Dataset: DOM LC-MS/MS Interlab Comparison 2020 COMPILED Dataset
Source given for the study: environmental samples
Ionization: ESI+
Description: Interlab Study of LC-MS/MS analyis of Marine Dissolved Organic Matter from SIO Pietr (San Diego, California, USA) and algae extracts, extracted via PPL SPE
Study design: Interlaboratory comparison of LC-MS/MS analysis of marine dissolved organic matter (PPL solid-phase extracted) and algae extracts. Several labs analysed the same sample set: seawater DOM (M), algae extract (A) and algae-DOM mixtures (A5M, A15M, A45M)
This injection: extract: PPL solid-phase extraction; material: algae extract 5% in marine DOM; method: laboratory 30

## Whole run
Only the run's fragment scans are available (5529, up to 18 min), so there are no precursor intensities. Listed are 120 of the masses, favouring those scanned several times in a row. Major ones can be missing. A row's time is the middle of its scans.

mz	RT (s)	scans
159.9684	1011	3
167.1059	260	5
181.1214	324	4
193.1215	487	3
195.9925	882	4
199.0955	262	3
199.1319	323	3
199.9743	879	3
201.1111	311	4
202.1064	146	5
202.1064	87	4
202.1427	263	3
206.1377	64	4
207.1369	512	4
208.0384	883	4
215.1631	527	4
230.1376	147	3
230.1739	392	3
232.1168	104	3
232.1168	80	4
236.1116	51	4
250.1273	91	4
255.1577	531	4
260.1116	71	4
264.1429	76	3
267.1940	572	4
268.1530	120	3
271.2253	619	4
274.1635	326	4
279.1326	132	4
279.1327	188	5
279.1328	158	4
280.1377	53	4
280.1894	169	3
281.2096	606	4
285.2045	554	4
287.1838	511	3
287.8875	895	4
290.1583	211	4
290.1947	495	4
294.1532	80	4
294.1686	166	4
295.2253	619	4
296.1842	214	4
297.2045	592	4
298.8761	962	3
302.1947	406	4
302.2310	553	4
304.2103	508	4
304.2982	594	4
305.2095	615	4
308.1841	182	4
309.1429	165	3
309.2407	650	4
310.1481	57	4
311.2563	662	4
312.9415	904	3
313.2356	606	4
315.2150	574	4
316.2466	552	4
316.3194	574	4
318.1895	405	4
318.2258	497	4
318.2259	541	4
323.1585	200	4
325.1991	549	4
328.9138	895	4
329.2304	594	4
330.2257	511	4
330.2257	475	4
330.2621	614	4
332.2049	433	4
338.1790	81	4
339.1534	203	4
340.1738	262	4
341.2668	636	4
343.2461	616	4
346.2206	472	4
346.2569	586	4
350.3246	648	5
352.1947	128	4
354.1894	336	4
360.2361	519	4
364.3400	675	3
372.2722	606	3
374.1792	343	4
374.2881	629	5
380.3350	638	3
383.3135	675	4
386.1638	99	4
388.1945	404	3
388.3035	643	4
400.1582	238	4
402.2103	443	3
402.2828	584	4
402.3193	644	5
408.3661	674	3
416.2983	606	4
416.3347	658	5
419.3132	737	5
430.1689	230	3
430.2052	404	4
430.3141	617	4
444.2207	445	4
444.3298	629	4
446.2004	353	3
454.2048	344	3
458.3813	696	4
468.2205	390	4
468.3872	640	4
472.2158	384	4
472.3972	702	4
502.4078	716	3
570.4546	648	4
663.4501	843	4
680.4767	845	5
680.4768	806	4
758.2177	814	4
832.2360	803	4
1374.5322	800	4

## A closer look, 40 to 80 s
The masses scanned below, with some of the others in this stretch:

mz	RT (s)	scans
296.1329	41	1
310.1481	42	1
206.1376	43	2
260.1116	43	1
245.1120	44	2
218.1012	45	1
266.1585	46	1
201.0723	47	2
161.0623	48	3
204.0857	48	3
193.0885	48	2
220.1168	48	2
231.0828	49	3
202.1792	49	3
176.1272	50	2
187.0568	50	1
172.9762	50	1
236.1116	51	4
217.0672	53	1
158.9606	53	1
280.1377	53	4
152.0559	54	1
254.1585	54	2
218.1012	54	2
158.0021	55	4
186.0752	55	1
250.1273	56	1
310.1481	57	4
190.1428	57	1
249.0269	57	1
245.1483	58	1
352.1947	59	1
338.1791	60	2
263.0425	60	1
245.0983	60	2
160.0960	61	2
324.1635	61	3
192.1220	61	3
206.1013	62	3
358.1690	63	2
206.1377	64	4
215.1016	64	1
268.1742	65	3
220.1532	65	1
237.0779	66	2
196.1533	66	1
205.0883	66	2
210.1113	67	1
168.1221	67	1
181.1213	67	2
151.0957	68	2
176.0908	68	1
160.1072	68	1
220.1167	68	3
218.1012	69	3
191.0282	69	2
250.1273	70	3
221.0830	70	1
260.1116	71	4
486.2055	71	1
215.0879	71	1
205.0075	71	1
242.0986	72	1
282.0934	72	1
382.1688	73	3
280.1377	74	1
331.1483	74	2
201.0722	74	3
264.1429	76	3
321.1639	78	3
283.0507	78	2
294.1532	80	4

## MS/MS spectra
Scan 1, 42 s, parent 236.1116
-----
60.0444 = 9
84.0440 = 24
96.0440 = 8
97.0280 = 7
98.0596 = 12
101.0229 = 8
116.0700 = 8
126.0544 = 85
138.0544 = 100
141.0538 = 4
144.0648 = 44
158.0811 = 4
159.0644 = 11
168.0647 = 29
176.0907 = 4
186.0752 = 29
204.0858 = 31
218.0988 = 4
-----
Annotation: [M+H]+ of C9H17NO6; probably Methyl 2-acetamido-2-deoxy-glucopyranoside, COC1OC(CO)C(O)C(O)C1NC(C)=O or a near isomer. Confidence 0.77.
Assigned peaks: 60.0444: C2H6NO+ | 84.0440: C4H6NO+ | 96.0440: C5H6NO+ | 97.0280: C5H5O2+ | 98.0596: C5H8NO+ | 101.0229: C4H5O3+ | 116.0700: C5H10NO2+ | 126.0544: C6H8NO2+ | 138.0544: C7H8NO2+ | 144.0648: C6H10NO3+ (C3H8O3 lost) | 159.0644: C7H11O4+ (C2H7NO2 lost) | 168.0647: C8H10NO3+ | 186.0752: C8H12NO4+ | 204.0858: C8H14NO5+ (CH4O lost)

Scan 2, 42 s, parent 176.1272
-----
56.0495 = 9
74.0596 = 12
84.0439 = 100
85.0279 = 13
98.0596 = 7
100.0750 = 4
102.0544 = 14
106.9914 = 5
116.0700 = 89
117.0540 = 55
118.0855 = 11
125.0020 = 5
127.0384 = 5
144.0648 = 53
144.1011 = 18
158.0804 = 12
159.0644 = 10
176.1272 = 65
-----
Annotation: Ion C8H18NO3+, likely [M+H]+ of C8H17NO3; structure open. Confidence 0.87.
Assigned peaks: 56.0495: C3H6N+ | 74.0596: C3H8NO+ | 84.0439: C4H6NO+ | 85.0279: C4H5O2+ | 98.0596: C5H8NO+ | 100.0750: C5H10NO+ (C3H8O2 lost) | 102.0544: C4H8NO2+ (C4H10O lost) | 116.0700: C5H10NO2+ (C3H8O lost) | 117.0540: C5H9O3+ (C3H9N lost) | 118.0855: C5H12NO2+ (C3H6O lost) | 144.1011: C7H14NO2+ (CH4O lost) | 176.1272: C8H18NO3+ (precursor)

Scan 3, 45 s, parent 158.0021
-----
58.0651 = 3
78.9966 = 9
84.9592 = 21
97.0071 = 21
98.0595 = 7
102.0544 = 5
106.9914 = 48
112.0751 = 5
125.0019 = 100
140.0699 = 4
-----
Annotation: Probably not a sample metabolite as such: calcium adduct ion, CaC6H4N3+. Confidence 0.67.

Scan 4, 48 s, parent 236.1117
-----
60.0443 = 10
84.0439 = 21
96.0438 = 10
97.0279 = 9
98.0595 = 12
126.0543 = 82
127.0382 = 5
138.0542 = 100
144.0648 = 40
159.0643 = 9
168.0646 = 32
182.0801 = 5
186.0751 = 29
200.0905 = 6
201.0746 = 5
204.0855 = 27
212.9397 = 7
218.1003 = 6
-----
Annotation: [M+H]+ of C9H17NO6; probably Methyl 2-acetamido-2-deoxy-glucopyranoside, COC1OC(CO)C(O)C(O)C1NC(C)=O or a near isomer. Confidence 0.76. Class: Organooxygen compounds.
Assigned peaks: 60.0443: C2H6NO+ | 84.0439: C4H6NO+ | 96.0438: C5H6NO+ | 97.0279: C5H5O2+ | 98.0595: C5H8NO+ | 126.0543: C6H8NO2+ | 127.0382: C6H7O3+ | 138.0542: C7H8NO2+ | 144.0648: C6H10NO3+ (C3H8O3 lost) | 159.0643: C7H11O4+ (C2H7NO2 lost) | 168.0646: C8H10NO3+ | 182.0801: C9H12NO3+ (3 H2O lost) | 186.0751: C8H12NO4+ | 200.0905: C9H14NO4+ (2 H2O lost) | 201.0746: C9H13O5+ (H2O + NH3 lost) | 204.0855: C8H14NO5+ (CH4O lost) | 218.1003: C9H16NO5+ (H2O lost)

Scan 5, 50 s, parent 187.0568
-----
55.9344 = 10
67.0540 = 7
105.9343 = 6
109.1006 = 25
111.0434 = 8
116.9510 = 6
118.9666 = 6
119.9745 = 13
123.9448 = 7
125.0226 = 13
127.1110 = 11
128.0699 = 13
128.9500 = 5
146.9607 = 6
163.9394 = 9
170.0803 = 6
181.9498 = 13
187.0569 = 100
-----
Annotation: Unknown.

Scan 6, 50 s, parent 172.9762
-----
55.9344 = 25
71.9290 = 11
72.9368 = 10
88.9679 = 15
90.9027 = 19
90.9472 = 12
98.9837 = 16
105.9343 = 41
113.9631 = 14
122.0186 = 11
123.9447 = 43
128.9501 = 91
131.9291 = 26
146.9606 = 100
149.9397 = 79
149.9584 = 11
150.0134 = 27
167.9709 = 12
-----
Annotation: Likely inorganic or metal-containing ion. Confidence 0.80.

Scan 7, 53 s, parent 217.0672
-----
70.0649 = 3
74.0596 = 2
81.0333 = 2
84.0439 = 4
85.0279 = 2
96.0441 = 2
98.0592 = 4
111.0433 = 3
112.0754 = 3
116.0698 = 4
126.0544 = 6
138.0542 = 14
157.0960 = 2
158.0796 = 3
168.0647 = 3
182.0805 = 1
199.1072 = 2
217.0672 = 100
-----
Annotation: By mass alone: 138.0542 C7H8NO2+, 126.0544 C6H8NO2+, 98.0592 C5H8NO+, 84.0439 C4H6NO+, 81.0333 C5H5O+, 74.0596 C3H8NO+. Often a marker: 84.0439 (glutamate or glutamine fragment); isomers are possible.

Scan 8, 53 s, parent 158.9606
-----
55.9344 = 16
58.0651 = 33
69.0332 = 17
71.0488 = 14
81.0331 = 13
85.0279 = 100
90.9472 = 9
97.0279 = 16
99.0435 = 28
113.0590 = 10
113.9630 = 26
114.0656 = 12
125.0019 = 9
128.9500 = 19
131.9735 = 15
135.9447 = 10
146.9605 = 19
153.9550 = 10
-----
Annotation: Likely inorganic or metal-containing ion. A better scan would help confirm this. Confidence 0.78.

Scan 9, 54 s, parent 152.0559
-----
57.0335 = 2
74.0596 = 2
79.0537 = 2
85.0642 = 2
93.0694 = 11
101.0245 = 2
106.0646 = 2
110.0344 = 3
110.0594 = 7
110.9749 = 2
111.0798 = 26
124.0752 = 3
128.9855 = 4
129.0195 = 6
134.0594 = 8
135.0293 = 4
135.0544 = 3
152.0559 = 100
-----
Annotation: The ion is C5H6N5O+. A better scan would help confirm this.

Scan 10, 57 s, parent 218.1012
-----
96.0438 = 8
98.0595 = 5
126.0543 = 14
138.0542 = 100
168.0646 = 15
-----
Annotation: Tentatively COC1C(CO)OC(O)C(NC(C)=O)C1O or a related isomer (C9H17NO6, [M+H-H2O]+). Confidence 0.50.
Chance of each structure for C9H17NO6 [M+H-H2O]+: 0.16 COC1C(CO)OC(O)C(NC(C)=O)C1O | 0.16 COC1C(O)C(CO)OC(O)C1NC(C)=O | 0.09 COCC1OC(O)C(NC(C)=O)C(O)C1O | 0.07 Methyl 2-acetamido-2-deoxy-glucopyranoside, COC1OC(CO)C(O)C(O)C1NC(C)=O | 0.52 none of these
Assigned peaks: 96.0438: C5H6NO+ | 98.0595: C5H8NO+ | 126.0543: C6H8NO2+ (C3H8O3 lost) | 138.0542: C7H8NO2+ | 168.0646: C8H10NO3+

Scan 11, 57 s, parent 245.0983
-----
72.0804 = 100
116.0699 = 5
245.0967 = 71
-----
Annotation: Not annotated.

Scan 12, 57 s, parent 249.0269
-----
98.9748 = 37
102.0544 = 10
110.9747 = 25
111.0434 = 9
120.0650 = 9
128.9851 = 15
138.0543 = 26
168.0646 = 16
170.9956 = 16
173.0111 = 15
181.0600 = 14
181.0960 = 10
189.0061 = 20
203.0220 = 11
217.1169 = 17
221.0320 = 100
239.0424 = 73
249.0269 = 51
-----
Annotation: Probably not a sample metabolite as such: calcium adduct ion, CaC7H13O7+. Confidence 0.84.

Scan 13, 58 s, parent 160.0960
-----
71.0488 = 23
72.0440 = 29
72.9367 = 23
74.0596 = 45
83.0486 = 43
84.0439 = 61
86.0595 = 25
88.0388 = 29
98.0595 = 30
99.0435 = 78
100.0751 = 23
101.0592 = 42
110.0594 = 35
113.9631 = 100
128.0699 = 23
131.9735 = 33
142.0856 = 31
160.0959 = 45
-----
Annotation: The ion is C7H14NO3+. Possibly formed in the source. Confidence 1.00.
Assigned peaks: 71.0488: C4H7O+ (C3H7NO2 lost) | 72.0440: C3H6NO+ (C4H8O2 lost) | 74.0596: C3H8NO+ (C4H6O2 lost) | 83.0486: C5H7O+ (C2H7NO2 lost) | 84.0439: C4H6NO+ (C3H8O2 lost) | 86.0595: C4H8NO+ (C3H6O2 lost) | 88.0388: C3H6NO2+ (C4H8O lost) | 98.0595: C5H8NO+ (C2H6O2 lost) | 99.0435: C5H7O2+ (C2H7NO lost) | 100.0751: C5H10NO+ (C2H4O2 lost) | 101.0592: C5H9O2+ (C2H5NO lost) | 110.0594: C6H8NO+ | 128.0699: C6H10NO2+ (CH4O lost) | 142.0856: C7H12NO2+ (H2O lost) | 160.0959: C7H14NO3+ (precursor)

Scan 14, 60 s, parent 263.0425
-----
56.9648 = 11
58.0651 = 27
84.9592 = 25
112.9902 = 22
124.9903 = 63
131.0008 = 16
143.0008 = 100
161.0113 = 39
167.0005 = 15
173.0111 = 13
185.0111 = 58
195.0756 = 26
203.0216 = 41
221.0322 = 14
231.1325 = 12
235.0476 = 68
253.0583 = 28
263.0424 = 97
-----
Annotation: Probably not a sample metabolite as such: calcium adduct ion, CaC8H15O7+. Confidence 0.76.

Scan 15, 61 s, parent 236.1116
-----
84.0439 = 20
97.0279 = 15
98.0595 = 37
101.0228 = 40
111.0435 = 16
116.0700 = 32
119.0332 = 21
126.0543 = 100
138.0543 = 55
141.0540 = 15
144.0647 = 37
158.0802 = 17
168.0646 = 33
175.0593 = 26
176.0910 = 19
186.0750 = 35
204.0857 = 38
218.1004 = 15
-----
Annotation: [M+H]+ of C9H17NO6; probably Methyl 2-acetamido-2-deoxy-glucopyranoside, COC1OC(CO)C(O)C(O)C1NC(C)=O or a near isomer. Confidence 0.73.
Assigned peaks: 84.0439: C4H6NO+ | 97.0279: C5H5O2+ | 98.0595: C5H8NO+ | 101.0228: C4H5O3+ | 111.0435: C6H7O2+ | 116.0700: C5H10NO2+ | 119.0332: C4H7O4+ | 126.0543: C6H8NO2+ | 138.0543: C7H8NO2+ | 141.0540: C7H9O3+ | 144.0647: C6H10NO3+ (C3H8O3 lost) | 158.0802: C7H12NO3+ (C2H6O3 lost) | 168.0646: C8H10NO3+ | 175.0593: C7H11O5+ (C2H7NO lost) | 176.0910: C7H14NO4+ (C2H4O2 lost) | 186.0750: C8H12NO4+ | 204.0857: C8H14NO5+ (CH4O lost) | 218.1004: C9H16NO5+ (H2O lost)

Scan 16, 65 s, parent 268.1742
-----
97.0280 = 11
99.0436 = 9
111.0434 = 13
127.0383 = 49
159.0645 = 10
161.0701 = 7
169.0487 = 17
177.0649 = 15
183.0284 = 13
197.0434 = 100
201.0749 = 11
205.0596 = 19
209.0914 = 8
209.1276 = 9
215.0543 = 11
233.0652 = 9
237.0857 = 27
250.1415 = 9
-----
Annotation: Unassigned.

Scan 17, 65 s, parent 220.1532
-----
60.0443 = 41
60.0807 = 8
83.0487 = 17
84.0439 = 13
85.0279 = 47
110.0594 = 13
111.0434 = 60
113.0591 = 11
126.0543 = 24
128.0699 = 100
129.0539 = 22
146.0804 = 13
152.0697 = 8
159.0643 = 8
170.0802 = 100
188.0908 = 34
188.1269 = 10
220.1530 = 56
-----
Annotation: Ion C10H22NO4+, likely [M+H]+ of C10H21NO4; structure open.

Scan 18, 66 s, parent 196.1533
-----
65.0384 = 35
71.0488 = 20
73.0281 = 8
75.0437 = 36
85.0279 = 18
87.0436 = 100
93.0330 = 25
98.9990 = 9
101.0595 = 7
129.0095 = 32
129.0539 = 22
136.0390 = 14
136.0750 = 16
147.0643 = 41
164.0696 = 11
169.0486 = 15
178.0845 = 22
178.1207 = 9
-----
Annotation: Ion formula probably C8H22NO4+. The call may need more than this one scan. Confidence 0.71.
Assigned peaks: 65.0384: C5H5+ | 71.0488: C4H7O+ | 73.0281: C3H5O2+ | 75.0437: C3H7O2+ | 85.0279: C4H5O2+ | 87.0436: C4H7O2+ | 101.0595: C5H9O2+

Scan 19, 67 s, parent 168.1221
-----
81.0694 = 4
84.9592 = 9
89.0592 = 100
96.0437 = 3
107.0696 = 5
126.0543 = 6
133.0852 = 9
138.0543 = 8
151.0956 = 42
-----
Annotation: Likely Triethylene glycol, OCCOCCOCCO (C6H14O4, [M+NH4]+). Confidence 0.79.
Chance of each structure for C6H14O4 [M+NH4]+: 0.79 Triethylene glycol, OCCOCCOCCO | 0.21 none of these
Assigned peaks: 89.0592: C4H9O2+ (piece *CCOCCO) | 107.0696: C4H11O3+ (piece *OCCOCCO) | 133.0852: C6H13O3+ (H2O + NH3 lost) | 151.0956: C6H15O4+ (NH3 lost)

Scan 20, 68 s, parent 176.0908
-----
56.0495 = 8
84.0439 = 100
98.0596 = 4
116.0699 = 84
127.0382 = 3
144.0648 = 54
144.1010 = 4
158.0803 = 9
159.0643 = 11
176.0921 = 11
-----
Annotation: [M+H]+ of C7H13NO4; best candidate, uncertain: dimethyl 2-aminopentanedioate, COC(=O)CCC(N)C(=O)OC. Confidence 0.70. Class: Carboxylic acids and derivatives.
Chance of each structure for C7H13NO4 [M+H]+: 0.70 dimethyl 2-aminopentanedioate, COC(=O)CCC(N)C(=O)OC | 0.30 none of these
Assigned peaks: 56.0495: C3H6N+ | 84.0439: C4H6NO+ (C3H8O3 lost) | 116.0699: C5H10NO2+ (C2H4O2 lost) | 144.0648: C6H10NO3+ (CH4O lost) | 158.0803: C7H12NO3+ (H2O lost) | 159.0643: C7H11O4+ (NH3 lost) | 176.0921: C7H14NO4+ (precursor)

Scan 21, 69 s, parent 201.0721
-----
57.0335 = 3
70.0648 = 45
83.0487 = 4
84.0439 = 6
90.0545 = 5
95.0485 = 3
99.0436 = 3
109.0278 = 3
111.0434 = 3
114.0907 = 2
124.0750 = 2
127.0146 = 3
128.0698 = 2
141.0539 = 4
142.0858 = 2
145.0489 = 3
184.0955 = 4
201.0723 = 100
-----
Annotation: By mass alone: 145.0489 C6H9O4+, 128.0698 C6H10NO2+, 124.0750 C7H10NO+, 57.0335 C3H5O+.

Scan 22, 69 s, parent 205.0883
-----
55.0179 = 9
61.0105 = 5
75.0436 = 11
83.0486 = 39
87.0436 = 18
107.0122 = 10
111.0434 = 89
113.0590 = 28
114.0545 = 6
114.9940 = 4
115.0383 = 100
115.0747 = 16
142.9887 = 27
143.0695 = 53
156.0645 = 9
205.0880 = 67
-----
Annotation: Ion formula probably C9H17O3S+. Confidence 0.60.
Chance of each structure for C9H17O3S [M]+: 0.14 COC(=O)CCC(=O)CC[S+](C)C (in silico) | 0.86 none of these
Assigned peaks: 55.0179: C3H3O+ | 61.0105: C2H5S+ | 75.0436: C3H7O2+ | 83.0486: C5H7O+ | 87.0436: C4H7O2+ | 111.0434: C6H7O2+ | 113.0590: C6H9O2+ (C3H8OS lost) | 115.0383: C5H7O3+ (C4H10S lost) | 115.0747: C6H11O2+ (C3H6OS lost) | 143.0695: C7H11O3+ (C2H6S lost) | 205.0880: C9H17O3S+ (precursor)

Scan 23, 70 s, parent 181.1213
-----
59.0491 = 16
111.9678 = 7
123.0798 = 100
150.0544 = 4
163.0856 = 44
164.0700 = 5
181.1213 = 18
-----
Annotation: Ion C11H17O2+, likely [M+H]+ of C11H16O2; structure open. A better scan would help confirm this. Confidence 0.82.
Assigned peaks: 59.0491: C3H7O+ | 123.0798: C8H11O+ (C3H6O lost) | 181.1213: C11H17O2+ (precursor)

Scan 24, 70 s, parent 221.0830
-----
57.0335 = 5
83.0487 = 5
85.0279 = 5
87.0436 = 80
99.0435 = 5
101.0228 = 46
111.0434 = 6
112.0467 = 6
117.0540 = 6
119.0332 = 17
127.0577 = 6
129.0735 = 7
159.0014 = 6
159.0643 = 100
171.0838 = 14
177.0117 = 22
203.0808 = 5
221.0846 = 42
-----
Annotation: Ion C9H17O4S+, likely [M]+ of C9H17O4S; structure open. Confidence 0.84.
Assigned peaks: 57.0335: C3H5O+ | 83.0487: C5H7O+ | 85.0279: C4H5O2+ | 87.0436: C4H7O2+ | 99.0435: C5H7O2+ | 101.0228: C4H5O3+ | 111.0434: C6H7O2+ | 117.0540: C5H9O3+ | 119.0332: C4H7O4+ | 127.0577: C7H11S+ (C2H6O4 lost) | 129.0735: C7H13S+ (C2H4O4 lost) | 159.0643: C7H11O4+ (C2H6S lost) | 221.0846: C9H17O4S+ (precursor)

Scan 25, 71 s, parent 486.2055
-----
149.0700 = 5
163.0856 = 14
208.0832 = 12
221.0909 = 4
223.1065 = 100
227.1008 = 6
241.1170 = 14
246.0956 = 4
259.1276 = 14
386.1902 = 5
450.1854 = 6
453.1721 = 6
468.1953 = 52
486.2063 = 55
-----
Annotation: Ion formula probably C21H32N3O10+. Confidence 0.59.
Assigned peaks: 149.0700: C8H9N2O+ | 163.0856: C9H11N2O+ | 208.0832: C10H12N2O3+• | 221.0909: C11H13N2O3+ | 223.1065: C11H15N2O3+ | 227.1008: C10H15N2O4+ | 241.1170: C11H17N2O4+ | 259.1276: C11H19N2O5+ | 386.1902: C17H28N3O7+ | 450.1854: C21H28N3O8+ (2 H2O lost) | 468.1953: C21H30N3O9+ (H2O lost) | 486.2063: C21H32N3O10+ (precursor)

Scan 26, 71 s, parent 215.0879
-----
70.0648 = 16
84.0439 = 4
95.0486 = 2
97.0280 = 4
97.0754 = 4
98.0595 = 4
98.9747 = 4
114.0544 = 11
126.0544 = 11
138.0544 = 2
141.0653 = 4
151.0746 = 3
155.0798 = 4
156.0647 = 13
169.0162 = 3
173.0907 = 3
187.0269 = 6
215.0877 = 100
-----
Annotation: By mass alone: 173.0907 C7H13N2O3+, 156.0647 C7H10NO3+, 141.0653 C6H9N2O2+, 138.0544 C7H8NO2+, 98.0595 C5H8NO+, 97.0754 C5H9N2+, 84.0439 C4H6NO+. Often a marker: 84.0439 (glutamate or glutamine fragment); isomers are possible.

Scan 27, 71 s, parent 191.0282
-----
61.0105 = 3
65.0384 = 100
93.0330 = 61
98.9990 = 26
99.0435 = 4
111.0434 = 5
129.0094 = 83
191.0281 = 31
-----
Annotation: By mass alone: 65.0384 C5H5+. Candidate ion formulas, none certain: C8H12ClOS+ 0.08; C7H12O2PS+ 0.08.

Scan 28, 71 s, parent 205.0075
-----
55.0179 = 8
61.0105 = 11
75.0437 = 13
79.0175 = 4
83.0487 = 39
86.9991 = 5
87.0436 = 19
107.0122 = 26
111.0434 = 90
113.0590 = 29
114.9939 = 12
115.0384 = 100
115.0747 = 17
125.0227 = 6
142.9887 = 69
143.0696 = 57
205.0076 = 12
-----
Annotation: Unknown.

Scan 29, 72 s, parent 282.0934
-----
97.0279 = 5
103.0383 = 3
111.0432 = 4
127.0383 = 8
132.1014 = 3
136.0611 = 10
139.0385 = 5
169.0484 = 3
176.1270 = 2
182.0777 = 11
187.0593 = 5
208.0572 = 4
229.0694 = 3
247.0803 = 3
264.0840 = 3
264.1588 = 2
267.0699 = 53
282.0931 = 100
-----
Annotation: Ion C11H17NNaO6+, likely [M+Na]+ of C11H17NO6; structure open. A better scan would help confirm this. Confidence 0.81.
Assigned peaks: 97.0279: C5H5O2+ | 103.0383: C4H7O3+ | 111.0432: C6H7O2+ | 127.0383: C6H7O3+ | 132.1014: C6H14NO2+ | 139.0385: C7H7O3+ | 169.0484: C8H9O4+ | 182.0777: C7H13NNaO3+ | 187.0593: C8H11O5+ (C3H6NNaO lost) | 208.0572: C8H11NNaO4+ (C3H6O2 lost) | 229.0694: C10H13O6+ (CH4NNa lost) | 267.0699: C10H14NNaO6+• | 282.0931: C11H17NNaO6+ (precursor)

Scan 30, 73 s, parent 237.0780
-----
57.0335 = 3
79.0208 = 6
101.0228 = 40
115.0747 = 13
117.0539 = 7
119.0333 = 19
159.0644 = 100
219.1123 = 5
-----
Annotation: Candidate ion formulas, none certain: C9H17O5S+ 0.81. If right, neutral C9H16O5S, [M+H]+. If C9H17O5S+: peaks explained: 159.0644 C7H11O4+, 119.0333 C4H7O4+, 117.0539 C5H9O3+, 115.0747 C6H11O2+, 101.0228 C4H5O3+, 79.0208 C2H7OS+.

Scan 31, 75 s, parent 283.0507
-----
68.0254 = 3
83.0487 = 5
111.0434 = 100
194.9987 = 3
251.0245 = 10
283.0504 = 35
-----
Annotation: Mass differences fit CH4O to 251.0245. Candidate ion formulas, none certain: C17H12ClO2+ 0.89. If C17H12ClO2+: fragment formulas: 251.0245 C16H8ClO+, 111.0434 C6H7O2+, 83.0487 C5H7O+.

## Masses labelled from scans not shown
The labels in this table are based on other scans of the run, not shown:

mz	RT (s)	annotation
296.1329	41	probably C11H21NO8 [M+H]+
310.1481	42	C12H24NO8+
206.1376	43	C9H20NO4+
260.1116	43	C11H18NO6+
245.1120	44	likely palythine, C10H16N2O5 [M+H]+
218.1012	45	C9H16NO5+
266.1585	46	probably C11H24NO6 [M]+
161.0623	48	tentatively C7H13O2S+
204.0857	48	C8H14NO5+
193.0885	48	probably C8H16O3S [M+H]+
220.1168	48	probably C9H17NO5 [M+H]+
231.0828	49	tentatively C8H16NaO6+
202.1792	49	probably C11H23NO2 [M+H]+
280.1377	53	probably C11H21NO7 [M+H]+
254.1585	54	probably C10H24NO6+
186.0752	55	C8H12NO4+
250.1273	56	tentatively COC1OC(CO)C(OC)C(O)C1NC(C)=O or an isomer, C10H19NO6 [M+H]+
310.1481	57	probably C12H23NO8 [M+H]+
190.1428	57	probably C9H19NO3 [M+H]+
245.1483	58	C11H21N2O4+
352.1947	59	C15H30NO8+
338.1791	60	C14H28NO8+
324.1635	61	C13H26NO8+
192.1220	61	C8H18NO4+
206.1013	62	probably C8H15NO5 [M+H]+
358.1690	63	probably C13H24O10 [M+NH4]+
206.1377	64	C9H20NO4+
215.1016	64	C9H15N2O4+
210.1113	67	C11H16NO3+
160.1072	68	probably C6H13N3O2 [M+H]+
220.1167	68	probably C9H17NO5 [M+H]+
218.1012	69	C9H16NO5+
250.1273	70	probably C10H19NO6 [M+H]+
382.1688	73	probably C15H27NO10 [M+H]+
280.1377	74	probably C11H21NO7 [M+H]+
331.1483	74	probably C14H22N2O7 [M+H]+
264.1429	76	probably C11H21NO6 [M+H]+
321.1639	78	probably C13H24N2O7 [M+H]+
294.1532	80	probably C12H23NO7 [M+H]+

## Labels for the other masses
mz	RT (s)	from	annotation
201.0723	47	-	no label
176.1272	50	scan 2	probably C8H17NO3 [M+H]+
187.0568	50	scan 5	no label
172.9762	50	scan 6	probably an inorganic or metal-containing ion
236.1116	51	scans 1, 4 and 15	likely Methyl 2-acetamido-2-deoxy-glucopyranoside or an isomer, C9H17NO6 [M+H]+
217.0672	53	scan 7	no label
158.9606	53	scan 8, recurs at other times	probably an inorganic or metal-containing ion (perhaps background, or a peak's tail)
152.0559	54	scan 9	probably C5H6N5O+
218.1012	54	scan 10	tentatively COC1C(CO)OC(O)C(NC(C)=O)C1O or an isomer, C9H17NO6 [M+H-H2O]+
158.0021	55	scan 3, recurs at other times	probably a calcium adduct ion (perhaps background, or a peak's tail)
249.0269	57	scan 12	probably a calcium adduct ion
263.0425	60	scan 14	probably a calcium adduct ion
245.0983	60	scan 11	no label
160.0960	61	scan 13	C7H14NO3+
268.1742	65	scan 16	no label
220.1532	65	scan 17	probably C10H21NO4 [M+H]+
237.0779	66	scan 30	no label
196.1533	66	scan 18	tentatively C8H22NO4+
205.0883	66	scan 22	tentatively C9H17O3S+
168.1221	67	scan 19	likely Triethylene glycol, C6H14O4 [M+NH4]+, usually a lab contaminant
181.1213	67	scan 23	probably C11H16O2 [M+H]+
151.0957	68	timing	probably [M+H]+ of the molecule that gives 168.1221 (likely Triethylene glycol), usually a lab contaminant
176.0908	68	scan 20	tentatively dimethyl 2-aminopentanedioate, C7H13NO4 [M+H]+
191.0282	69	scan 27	no label
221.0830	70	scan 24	probably C9H17O4S [M]+
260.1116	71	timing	probably [M+H]+ of the molecule that gives 282.0934 (C11H17NO6)
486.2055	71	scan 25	tentatively C21H32N3O10+
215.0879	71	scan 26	no label
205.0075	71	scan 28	no label
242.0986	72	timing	probably [M+Na]+ of the molecule that gives 220.1167 (C9H17NO5)
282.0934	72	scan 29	probably C11H17NO6 [M+Na]+
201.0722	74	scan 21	no label
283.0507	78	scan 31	no label

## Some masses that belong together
- At 67 s, 2 masses probably come from one molecule, likely Triethylene glycol (C6H14O4), usually a lab contaminant: 168.1221 [M+NH4]+ and 151.0957 [M+H]+.
- At 68 s, 2 masses probably come from one molecule, C9H17NO5: 220.1167 [M+H]+ and 242.0986 [M+Na]+.
- At 72 s, 2 masses probably come from one molecule, C11H17NO6: 282.0934 [M+Na]+ and 260.1116 [M+H]+.